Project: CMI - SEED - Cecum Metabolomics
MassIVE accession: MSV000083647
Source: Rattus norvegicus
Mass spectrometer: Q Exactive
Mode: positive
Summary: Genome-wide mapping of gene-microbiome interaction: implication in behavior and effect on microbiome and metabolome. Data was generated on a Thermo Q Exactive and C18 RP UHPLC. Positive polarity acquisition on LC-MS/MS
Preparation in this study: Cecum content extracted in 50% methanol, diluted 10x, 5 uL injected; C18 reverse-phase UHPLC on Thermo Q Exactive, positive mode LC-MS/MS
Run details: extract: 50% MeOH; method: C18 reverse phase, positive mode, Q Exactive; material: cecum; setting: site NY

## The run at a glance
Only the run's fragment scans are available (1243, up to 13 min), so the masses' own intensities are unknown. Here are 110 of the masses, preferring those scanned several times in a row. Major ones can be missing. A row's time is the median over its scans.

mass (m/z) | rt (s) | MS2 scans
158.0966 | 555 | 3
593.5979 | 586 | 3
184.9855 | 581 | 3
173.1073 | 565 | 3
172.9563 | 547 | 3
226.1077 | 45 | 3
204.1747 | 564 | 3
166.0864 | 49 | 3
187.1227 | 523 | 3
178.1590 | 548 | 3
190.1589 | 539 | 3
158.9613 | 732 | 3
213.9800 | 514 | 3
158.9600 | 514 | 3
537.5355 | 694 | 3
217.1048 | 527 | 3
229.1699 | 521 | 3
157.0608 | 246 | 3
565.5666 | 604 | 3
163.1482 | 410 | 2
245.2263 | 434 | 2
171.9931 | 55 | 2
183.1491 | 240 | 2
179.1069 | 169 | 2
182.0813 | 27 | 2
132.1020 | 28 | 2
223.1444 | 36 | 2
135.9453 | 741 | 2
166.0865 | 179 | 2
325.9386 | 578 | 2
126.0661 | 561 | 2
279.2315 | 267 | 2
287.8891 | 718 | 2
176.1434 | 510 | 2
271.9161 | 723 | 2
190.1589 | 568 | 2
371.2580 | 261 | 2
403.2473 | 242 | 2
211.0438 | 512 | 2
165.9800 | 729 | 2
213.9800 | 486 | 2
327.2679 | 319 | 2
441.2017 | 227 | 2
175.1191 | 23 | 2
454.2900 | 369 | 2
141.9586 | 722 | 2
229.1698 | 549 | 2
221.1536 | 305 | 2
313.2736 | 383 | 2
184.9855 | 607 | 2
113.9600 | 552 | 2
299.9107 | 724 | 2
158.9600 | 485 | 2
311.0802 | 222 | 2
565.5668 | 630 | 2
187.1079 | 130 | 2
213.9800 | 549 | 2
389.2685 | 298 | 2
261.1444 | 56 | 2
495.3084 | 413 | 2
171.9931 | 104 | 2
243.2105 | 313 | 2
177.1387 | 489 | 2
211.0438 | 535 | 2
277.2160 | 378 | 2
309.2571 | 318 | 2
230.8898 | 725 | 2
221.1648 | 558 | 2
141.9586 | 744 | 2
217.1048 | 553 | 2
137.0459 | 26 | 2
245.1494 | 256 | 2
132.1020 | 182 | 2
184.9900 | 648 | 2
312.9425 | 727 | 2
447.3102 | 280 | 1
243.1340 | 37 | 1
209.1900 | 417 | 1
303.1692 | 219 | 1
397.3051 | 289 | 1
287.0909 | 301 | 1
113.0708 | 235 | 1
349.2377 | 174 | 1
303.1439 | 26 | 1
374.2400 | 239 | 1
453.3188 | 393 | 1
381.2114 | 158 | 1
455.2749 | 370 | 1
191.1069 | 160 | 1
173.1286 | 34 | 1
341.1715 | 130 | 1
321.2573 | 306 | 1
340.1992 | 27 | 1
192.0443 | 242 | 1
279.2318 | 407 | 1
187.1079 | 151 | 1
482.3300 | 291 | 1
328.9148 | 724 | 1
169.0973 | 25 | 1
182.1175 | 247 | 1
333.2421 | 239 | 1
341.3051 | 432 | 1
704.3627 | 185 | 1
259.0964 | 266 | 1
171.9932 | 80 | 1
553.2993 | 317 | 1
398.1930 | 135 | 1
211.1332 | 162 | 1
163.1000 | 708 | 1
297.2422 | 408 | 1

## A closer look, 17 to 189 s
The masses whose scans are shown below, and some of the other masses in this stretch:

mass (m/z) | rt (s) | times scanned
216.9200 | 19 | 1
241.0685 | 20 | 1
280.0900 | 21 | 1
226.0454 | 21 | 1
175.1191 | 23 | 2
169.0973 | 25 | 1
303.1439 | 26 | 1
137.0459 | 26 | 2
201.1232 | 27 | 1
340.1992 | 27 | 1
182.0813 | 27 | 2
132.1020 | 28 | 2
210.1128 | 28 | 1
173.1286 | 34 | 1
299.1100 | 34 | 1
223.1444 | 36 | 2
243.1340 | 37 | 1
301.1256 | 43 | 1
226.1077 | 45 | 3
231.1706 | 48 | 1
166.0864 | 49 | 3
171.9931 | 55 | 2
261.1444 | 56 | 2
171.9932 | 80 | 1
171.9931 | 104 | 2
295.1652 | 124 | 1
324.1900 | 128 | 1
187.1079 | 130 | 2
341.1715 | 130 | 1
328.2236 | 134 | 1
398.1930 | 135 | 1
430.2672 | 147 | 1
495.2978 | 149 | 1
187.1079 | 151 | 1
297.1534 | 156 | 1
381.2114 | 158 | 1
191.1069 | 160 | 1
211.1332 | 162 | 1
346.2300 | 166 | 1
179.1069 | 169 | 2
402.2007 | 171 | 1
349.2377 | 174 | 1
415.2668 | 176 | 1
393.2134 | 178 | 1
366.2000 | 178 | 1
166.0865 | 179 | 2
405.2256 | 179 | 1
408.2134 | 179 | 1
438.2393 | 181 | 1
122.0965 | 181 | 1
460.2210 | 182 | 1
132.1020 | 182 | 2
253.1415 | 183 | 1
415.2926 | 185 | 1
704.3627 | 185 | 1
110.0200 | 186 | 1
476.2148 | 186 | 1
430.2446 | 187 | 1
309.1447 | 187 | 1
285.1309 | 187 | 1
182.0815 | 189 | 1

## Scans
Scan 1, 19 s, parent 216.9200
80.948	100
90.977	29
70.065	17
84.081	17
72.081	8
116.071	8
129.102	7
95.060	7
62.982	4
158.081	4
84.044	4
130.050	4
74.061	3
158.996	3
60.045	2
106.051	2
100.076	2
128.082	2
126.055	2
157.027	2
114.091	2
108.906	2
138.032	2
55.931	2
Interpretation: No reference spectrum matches. No formula scored well.

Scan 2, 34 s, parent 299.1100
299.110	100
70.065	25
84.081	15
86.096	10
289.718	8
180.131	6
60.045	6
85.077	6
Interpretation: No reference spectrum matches. Tentative formulas, best first: C10H15N6O5+, score 0.17. Small ions: 86.096 C5H12N+, 85.077 C4H9N2+, 84.081 C5H10N+, 70.065 C4H8N+, 60.045 C2H6NO+. Often a marker: 86.096 (leucine or isoleucine immonium), 84.081 (lysine or pipecolate immonium), 70.065 (proline immonium); isomers are possible.

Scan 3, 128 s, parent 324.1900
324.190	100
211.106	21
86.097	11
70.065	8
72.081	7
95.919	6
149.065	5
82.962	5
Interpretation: Likely formula C14H27N3O4 ([M+Na]+, ion C14H27N3NaO4+). This scan alone may not settle the call. Confidence 0.88.
Peaks: 324.190 = precursor | 211.106 = C8H16N2NaO3+ | 86.097 = C5H12N+ | 72.081 = C4H10N+ | 70.065 = C4H8N+

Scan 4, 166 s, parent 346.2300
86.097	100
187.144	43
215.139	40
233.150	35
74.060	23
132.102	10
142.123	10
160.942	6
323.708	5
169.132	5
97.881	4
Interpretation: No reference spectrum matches. No formula scored well. Small ions: 142.123 C8H16NO+, 86.097 C5H12N+, 74.060 C3H8NO+. Often a marker: 86.097 (leucine or isoleucine immonium); isomers are possible.

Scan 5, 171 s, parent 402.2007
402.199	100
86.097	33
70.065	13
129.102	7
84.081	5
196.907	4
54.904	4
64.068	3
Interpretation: Likely formula C19H29N3O5 ([M+Na]+, ion C19H29N3NaO5+). Another ion of the same compound would help confirm this. Confidence 0.75.
Peaks: 402.199 = precursor | 129.102 = C6H13N2O+ | 86.097 = C5H12N+ | 84.081 = C5H10N+ | 70.065 = C4H8N+

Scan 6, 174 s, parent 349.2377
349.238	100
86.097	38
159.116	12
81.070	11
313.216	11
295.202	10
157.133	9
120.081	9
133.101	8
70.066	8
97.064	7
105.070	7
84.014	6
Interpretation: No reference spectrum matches. No formula scored well. Precursor loses 2 H2O to 313.216. Small ions: 159.116 C12H15+, 133.101 C10H13+, 120.081 C8H10N+, 105.070 C8H9+, 86.097 C5H12N+, 81.070 C6H9+, 70.066 C4H8N+. Often a marker: 120.081 (phenylalanine immonium), 86.097 (leucine or isoleucine immonium), 70.066 (proline immonium); isomers are possible.

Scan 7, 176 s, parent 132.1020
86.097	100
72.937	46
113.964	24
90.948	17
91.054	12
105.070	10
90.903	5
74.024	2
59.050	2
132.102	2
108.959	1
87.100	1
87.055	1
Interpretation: Likely formula C6H13NO2 ([M+H]+, ion C6H14NO2+). Some main peaks are unassigned, so the spectrum may be mixed.

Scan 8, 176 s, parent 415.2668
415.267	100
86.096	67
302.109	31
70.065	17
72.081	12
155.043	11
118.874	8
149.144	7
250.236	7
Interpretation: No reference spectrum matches. No formula scored well. Small ions: 86.096 C5H12N+, 72.081 C4H10N+, 70.065 C4H8N+. Often a marker: 86.096 (leucine or isoleucine immonium), 70.065 (proline immonium); isomers are possible.

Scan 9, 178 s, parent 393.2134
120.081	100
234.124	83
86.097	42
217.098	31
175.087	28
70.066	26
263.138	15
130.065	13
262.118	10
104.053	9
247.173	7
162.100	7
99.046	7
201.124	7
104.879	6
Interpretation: [M+H]+ of C19H28N4O5; a weak lead is Asn-Phe-Leu, CC(C)CC(NC(=O)C(Cc1ccccc1)NC(=O)C(N)CC(N)=O)C(=O)O or something close to it. Confidence 0.52.
Chance of each structure for C19H28N4O5 [M+H]+: Asn-Phe-Leu, CC(C)CC(NC(=O)C(Cc1ccccc1)NC(=O)C(N)CC(N)=O)C(=O)O (0.32) | Asn-Phe-Ile, CCC(C)C(NC(=O)C(Cc1ccccc1)NC(=O)C(N)CC(N)=O)C(=O)O (0.09) | none of these (0.59)
Peaks: 263.138 = C14H19N2O3+ | 262.118 = C13H16N3O3+ | 234.124 = C12H16N3O2+ | 217.098 = C12H13N2O2+ | 201.124 = C9H17N2O3+ | 175.087 = C10H11N2O+ | 130.065 = C9H8N+ | 120.081 = C8H10N+ | 86.097 = C5H12N+ | 70.066 = C4H8N+

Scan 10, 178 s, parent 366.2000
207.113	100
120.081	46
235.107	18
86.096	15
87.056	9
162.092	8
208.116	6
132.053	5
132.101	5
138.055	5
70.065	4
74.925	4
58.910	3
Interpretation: Likely formula C18H27N3O5 ([M+H]+, ion C18H28N3O5+). Confidence 0.99. Class: Polypeptides.
Chance of each structure for C18H27N3O5 [M+H]+: Ser-Phe-Leu, CC(C)CC(NC(=O)C(Cc1ccccc1)NC(=O)C(N)CO)C(=O)O (0.20) | Ser-Phe-Ile, CCC(C)C(NC(=O)C(Cc1ccccc1)NC(=O)C(N)CO)C(=O)O (0.14) | none of these (0.66)
Peaks: 235.107 = C12H15N2O3+ | 207.113 = C11H15N2O2+ | 162.092 = C10H12NO+ | 138.055 = C7H8NO2+ | 132.101 = C6H14NO2+ | 120.081 = C8H10N+ | 87.056 = C3H7N2O+ | 86.096 = C5H12N+

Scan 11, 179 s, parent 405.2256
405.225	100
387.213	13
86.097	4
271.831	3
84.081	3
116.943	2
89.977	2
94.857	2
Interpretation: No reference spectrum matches. No formula scored well. Small ions: 86.097 C5H12N+, 84.081 C5H10N+. Often a marker: 86.097 (leucine or isoleucine immonium), 84.081 (lysine or pipecolate immonium); isomers are possible.

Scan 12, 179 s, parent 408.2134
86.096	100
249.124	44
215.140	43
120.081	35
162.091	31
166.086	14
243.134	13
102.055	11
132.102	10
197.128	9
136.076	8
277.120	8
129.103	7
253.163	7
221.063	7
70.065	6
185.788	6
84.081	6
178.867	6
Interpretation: Likely formula C20H29N3O6 ([M+H]+, ion C20H30N3O6+). Confidence 0.96. Class: Polypeptides.
Chance of each structure for C20H29N3O6 [M+H]+: Glu-Phe-Ile, CCC(C)C(NC(=O)C(Cc1ccccc1)NC(=O)C(N)CCC(=O)O)C(=O)O (0.10) | Glu-Ile-Phe, CCC(C)C(NC(=O)C(N)CCC(=O)O)C(=O)NC(Cc1ccccc1)C(=O)O (0.07) | none of these (0.83)
Peaks: 249.124 = C13H17N2O3+ | 243.134 = C11H19N2O4+ | 215.140 = C10H19N2O3+ | 197.128 = C10H17N2O2+ | 166.086 = C9H12NO2+ | 162.091 = C10H12NO+ | 136.076 = C8H10NO+ | 132.102 = C6H14NO2+ | 129.103 = C6H13N2O+ | 120.081 = C8H10N+ | 102.055 = C4H8NO2+ | 86.096 = C5H12N+ | 84.081 = C5H10N+ | 70.065 = C4H8N+

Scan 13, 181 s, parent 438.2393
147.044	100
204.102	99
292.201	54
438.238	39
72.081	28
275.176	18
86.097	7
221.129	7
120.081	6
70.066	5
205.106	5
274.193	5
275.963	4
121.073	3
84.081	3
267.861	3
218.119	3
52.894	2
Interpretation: C25H31N3O4, [M+H]+: Dicoumaroyl Spermidine or an isomer (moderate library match). O=C(C=Cc1ccc(O)cc1)NCCCCNCCCNC(=O)C=Cc1ccc(O)cc1. Compound class: Benzenoids / Benzene and substituted derivatives.
Peaks: 438.238 = precursor | 292.201 = C16H26N3O2+ | 275.176 = C16H23N2O2+ | 221.129 = C12H17N2O2+ | 204.102 = C12H14NO2+ | 147.044 = C9H7O2+ | 72.081 = C4H10N+

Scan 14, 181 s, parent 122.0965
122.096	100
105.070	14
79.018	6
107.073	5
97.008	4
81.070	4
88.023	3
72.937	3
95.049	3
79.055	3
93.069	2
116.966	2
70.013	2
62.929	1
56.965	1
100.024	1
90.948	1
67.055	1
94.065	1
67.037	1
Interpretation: The ion is C8H12N+.

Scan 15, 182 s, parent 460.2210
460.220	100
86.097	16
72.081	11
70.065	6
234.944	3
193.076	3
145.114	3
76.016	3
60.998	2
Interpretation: Appears at about the same time as scan 13, and together they fit one molecule, C25H31N3O4, as [M+H]+ there and [M+Na]+ here. [M+Na]+ of C25H31N3O4; a weak lead is Dicoumaroyl Spermidine, O=C(C=Cc1ccc(O)cc1)NCCCCNCCCNC(=O)C=Cc1ccc(O)cc1 or something close to it. Another ion of the same compound would help confirm this. Confidence 0.60.
Peaks: 460.220 = precursor | 193.076 = C13H9N2+ | 86.097 = C5H12N+ | 76.016 = C3H3NNa+ | 72.081 = C4H10N+ | 70.065 = C4H8N+

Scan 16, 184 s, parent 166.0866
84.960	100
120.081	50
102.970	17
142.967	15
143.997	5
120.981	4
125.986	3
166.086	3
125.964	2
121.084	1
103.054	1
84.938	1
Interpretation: The ion is C9H12NO2+. Some main peaks are unassigned, so the spectrum may be mixed.

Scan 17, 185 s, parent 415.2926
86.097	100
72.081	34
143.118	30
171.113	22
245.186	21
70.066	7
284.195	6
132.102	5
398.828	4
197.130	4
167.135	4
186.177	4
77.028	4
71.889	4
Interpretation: [M+H]+ of C20H38N4O5; a weak lead is CC(C)CC(NC(=O)C(CC(C)C)NC(=O)C(NC(=O)C(C)N)C(C)C)C(=O)O or something close to it. Confidence 0.51. Class: Polypeptides.
Peaks: 245.186 = C12H25N2O3+ | 171.113 = C8H15N2O2+ | 143.118 = C7H15N2O+ | 132.102 = C6H14NO2+ | 86.097 = C5H12N+ | 72.081 = C4H10N+ | 70.066 = C4H8N+

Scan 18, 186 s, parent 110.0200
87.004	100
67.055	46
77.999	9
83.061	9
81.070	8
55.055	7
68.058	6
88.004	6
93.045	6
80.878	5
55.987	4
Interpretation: Likely inorganic or metal-containing ion. This scan alone may not settle the call. Confidence 0.90.

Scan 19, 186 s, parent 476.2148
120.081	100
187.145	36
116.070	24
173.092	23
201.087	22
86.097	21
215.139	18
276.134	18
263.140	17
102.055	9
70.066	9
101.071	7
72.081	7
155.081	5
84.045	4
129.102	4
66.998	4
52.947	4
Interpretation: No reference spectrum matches. No formula scored well. Small ions: 173.092 C7H13N2O3+, 120.081 C8H10N+, 116.070 C5H10NO2+, 102.055 C4H8NO2+, 101.071 C4H9N2O+, 86.097 C5H12N+, 72.081 C4H10N+, 70.066 C4H8N+. Often a marker: 120.081 (phenylalanine immonium), 86.097 (leucine or isoleucine immonium); isomers are possible.

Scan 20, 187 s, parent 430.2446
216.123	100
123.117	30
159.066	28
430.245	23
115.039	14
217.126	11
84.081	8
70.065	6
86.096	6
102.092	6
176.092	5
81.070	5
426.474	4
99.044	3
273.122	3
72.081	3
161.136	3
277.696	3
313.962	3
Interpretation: Likely COC(=O)CCC(=O)OCCN1C(C)(C)CC(OC(=O)CCC(=O)OC)CC1(C)C (C21H35NO8, [M+H]+). Confidence 0.77. Class: Carboxylic acids and derivatives.
Chance of each structure for C21H35NO8 [M+H]+: COC(=O)CCC(=O)OCCN1C(C)(C)CC(OC(=O)CCC(=O)OC)CC1(C)C (0.77) | none of these (0.23)
Peaks: 430.245 = precursor | 216.123 = C10H18NO4+ | 176.092 = C7H14NO4+ | 159.066 = C7H11O4+ | 123.117 = C9H15+ | 115.039 = C5H7O3+ | 102.092 = C5H12NO+ | 86.096 = C5H12N+ | 84.081 = C5H10N+ tetrahydropyridinium (piperidine type) | 81.070 = C6H9+ | 70.065 = C4H8N+

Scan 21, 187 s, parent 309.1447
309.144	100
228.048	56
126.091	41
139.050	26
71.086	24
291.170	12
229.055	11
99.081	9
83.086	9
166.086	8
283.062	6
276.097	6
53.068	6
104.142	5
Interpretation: Likely formula C15H20N2O5 ([M+H]+, ion C15H21N2O5+). This scan alone may not settle the call. Confidence 0.89.
Peaks: 309.144 = precursor | 166.086 = C9H12NO2+ | 139.050 = C6H7N2O2+ | 126.091 = C7H12NO+ | 99.081 = C6H11O+ | 83.086 = C6H11+ | 71.086 = C5H11+

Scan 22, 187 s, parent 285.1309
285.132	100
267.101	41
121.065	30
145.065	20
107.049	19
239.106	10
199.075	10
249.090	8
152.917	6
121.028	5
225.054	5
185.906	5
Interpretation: Reads as calcium adduct ion (CaC12H25N2OS+). Confidence 0.51.

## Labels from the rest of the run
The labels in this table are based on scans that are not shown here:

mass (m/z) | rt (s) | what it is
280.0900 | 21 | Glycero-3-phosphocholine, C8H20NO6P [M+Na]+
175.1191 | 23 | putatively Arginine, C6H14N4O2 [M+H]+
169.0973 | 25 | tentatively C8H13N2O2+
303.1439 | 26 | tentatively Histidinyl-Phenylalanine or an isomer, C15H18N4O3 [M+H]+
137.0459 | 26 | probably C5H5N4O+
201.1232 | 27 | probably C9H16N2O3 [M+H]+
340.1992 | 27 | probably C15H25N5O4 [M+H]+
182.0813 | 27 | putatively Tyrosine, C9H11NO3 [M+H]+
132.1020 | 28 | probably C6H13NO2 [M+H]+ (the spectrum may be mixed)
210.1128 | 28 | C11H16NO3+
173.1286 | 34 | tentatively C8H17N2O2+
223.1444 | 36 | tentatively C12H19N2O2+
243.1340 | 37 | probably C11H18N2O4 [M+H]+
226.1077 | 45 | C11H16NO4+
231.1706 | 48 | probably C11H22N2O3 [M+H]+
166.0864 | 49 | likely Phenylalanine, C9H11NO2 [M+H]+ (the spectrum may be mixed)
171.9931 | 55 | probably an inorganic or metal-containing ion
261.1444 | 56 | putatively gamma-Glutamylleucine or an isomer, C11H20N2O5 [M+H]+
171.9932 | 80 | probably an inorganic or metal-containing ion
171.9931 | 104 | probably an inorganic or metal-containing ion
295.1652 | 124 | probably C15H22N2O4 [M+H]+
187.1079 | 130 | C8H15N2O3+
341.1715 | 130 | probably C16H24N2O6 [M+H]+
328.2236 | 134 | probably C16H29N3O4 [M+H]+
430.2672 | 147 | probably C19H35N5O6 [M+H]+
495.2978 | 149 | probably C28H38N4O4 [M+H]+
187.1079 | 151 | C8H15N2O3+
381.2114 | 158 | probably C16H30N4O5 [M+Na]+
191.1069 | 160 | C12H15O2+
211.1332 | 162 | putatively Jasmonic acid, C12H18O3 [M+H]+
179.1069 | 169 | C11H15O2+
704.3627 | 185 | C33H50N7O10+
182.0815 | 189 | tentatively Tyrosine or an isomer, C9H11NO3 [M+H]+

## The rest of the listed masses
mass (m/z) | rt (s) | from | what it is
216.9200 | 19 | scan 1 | unlabelled
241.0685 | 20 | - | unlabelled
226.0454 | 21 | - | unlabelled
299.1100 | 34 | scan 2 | unlabelled
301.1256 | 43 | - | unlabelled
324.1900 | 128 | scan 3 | probably C14H27N3O4 [M+Na]+
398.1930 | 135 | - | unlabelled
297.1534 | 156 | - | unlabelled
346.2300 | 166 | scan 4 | unlabelled
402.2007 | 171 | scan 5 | probably C19H29N3O5 [M+Na]+
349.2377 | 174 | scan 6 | unlabelled
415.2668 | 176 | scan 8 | unlabelled
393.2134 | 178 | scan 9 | tentatively Asn-Phe-Leu or an isomer, C19H28N4O5 [M+H]+
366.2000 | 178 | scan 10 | probably C18H27N3O5 [M+H]+
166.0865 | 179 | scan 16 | probably C9H12NO2+ (the spectrum may be mixed)
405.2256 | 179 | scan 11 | unlabelled
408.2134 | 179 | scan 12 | probably C20H29N3O6 [M+H]+
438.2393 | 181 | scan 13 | tentatively Dicoumaroyl Spermidine or an isomer, C25H31N3O4 [M+H]+
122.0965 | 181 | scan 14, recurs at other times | probably C8H12N+ (perhaps background, or a peak's tail)
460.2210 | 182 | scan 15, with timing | probably [M+Na]+ of the molecule that gives 438.2393 (tentatively Dicoumaroyl Spermidine or an isomer)
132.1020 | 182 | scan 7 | probably C6H13NO2 [M+H]+ (the spectrum may be mixed)
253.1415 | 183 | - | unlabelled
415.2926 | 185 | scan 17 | tentatively CC(C)CC(NC(=O)C(CC(C)C)NC(=O)C(NC(=O)C(C)N)C(C)C)C(=O)O or an isomer, C20H38N4O5 [M+H]+
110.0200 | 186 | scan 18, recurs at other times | probably an inorganic or metal-containing ion (perhaps background, or a peak's tail)
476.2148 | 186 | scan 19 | unlabelled
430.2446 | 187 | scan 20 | likely COC(=O)CCC(=O)OCCN1C(C)(C)CC(OC(=O)CCC(=O)OC)CC1(C)C, C21H35NO8 [M+H]+, usually a lab contaminant
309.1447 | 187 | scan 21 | probably C15H20N2O5 [M+H]+
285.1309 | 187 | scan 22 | probably a calcium adduct ion

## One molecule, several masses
- At 181 s, 2 masses probably come from one molecule, tentatively Dicoumaroyl Spermidine or an isomer (C25H31N3O4): 438.2393 [M+H]+ and 460.2210 [M+Na]+.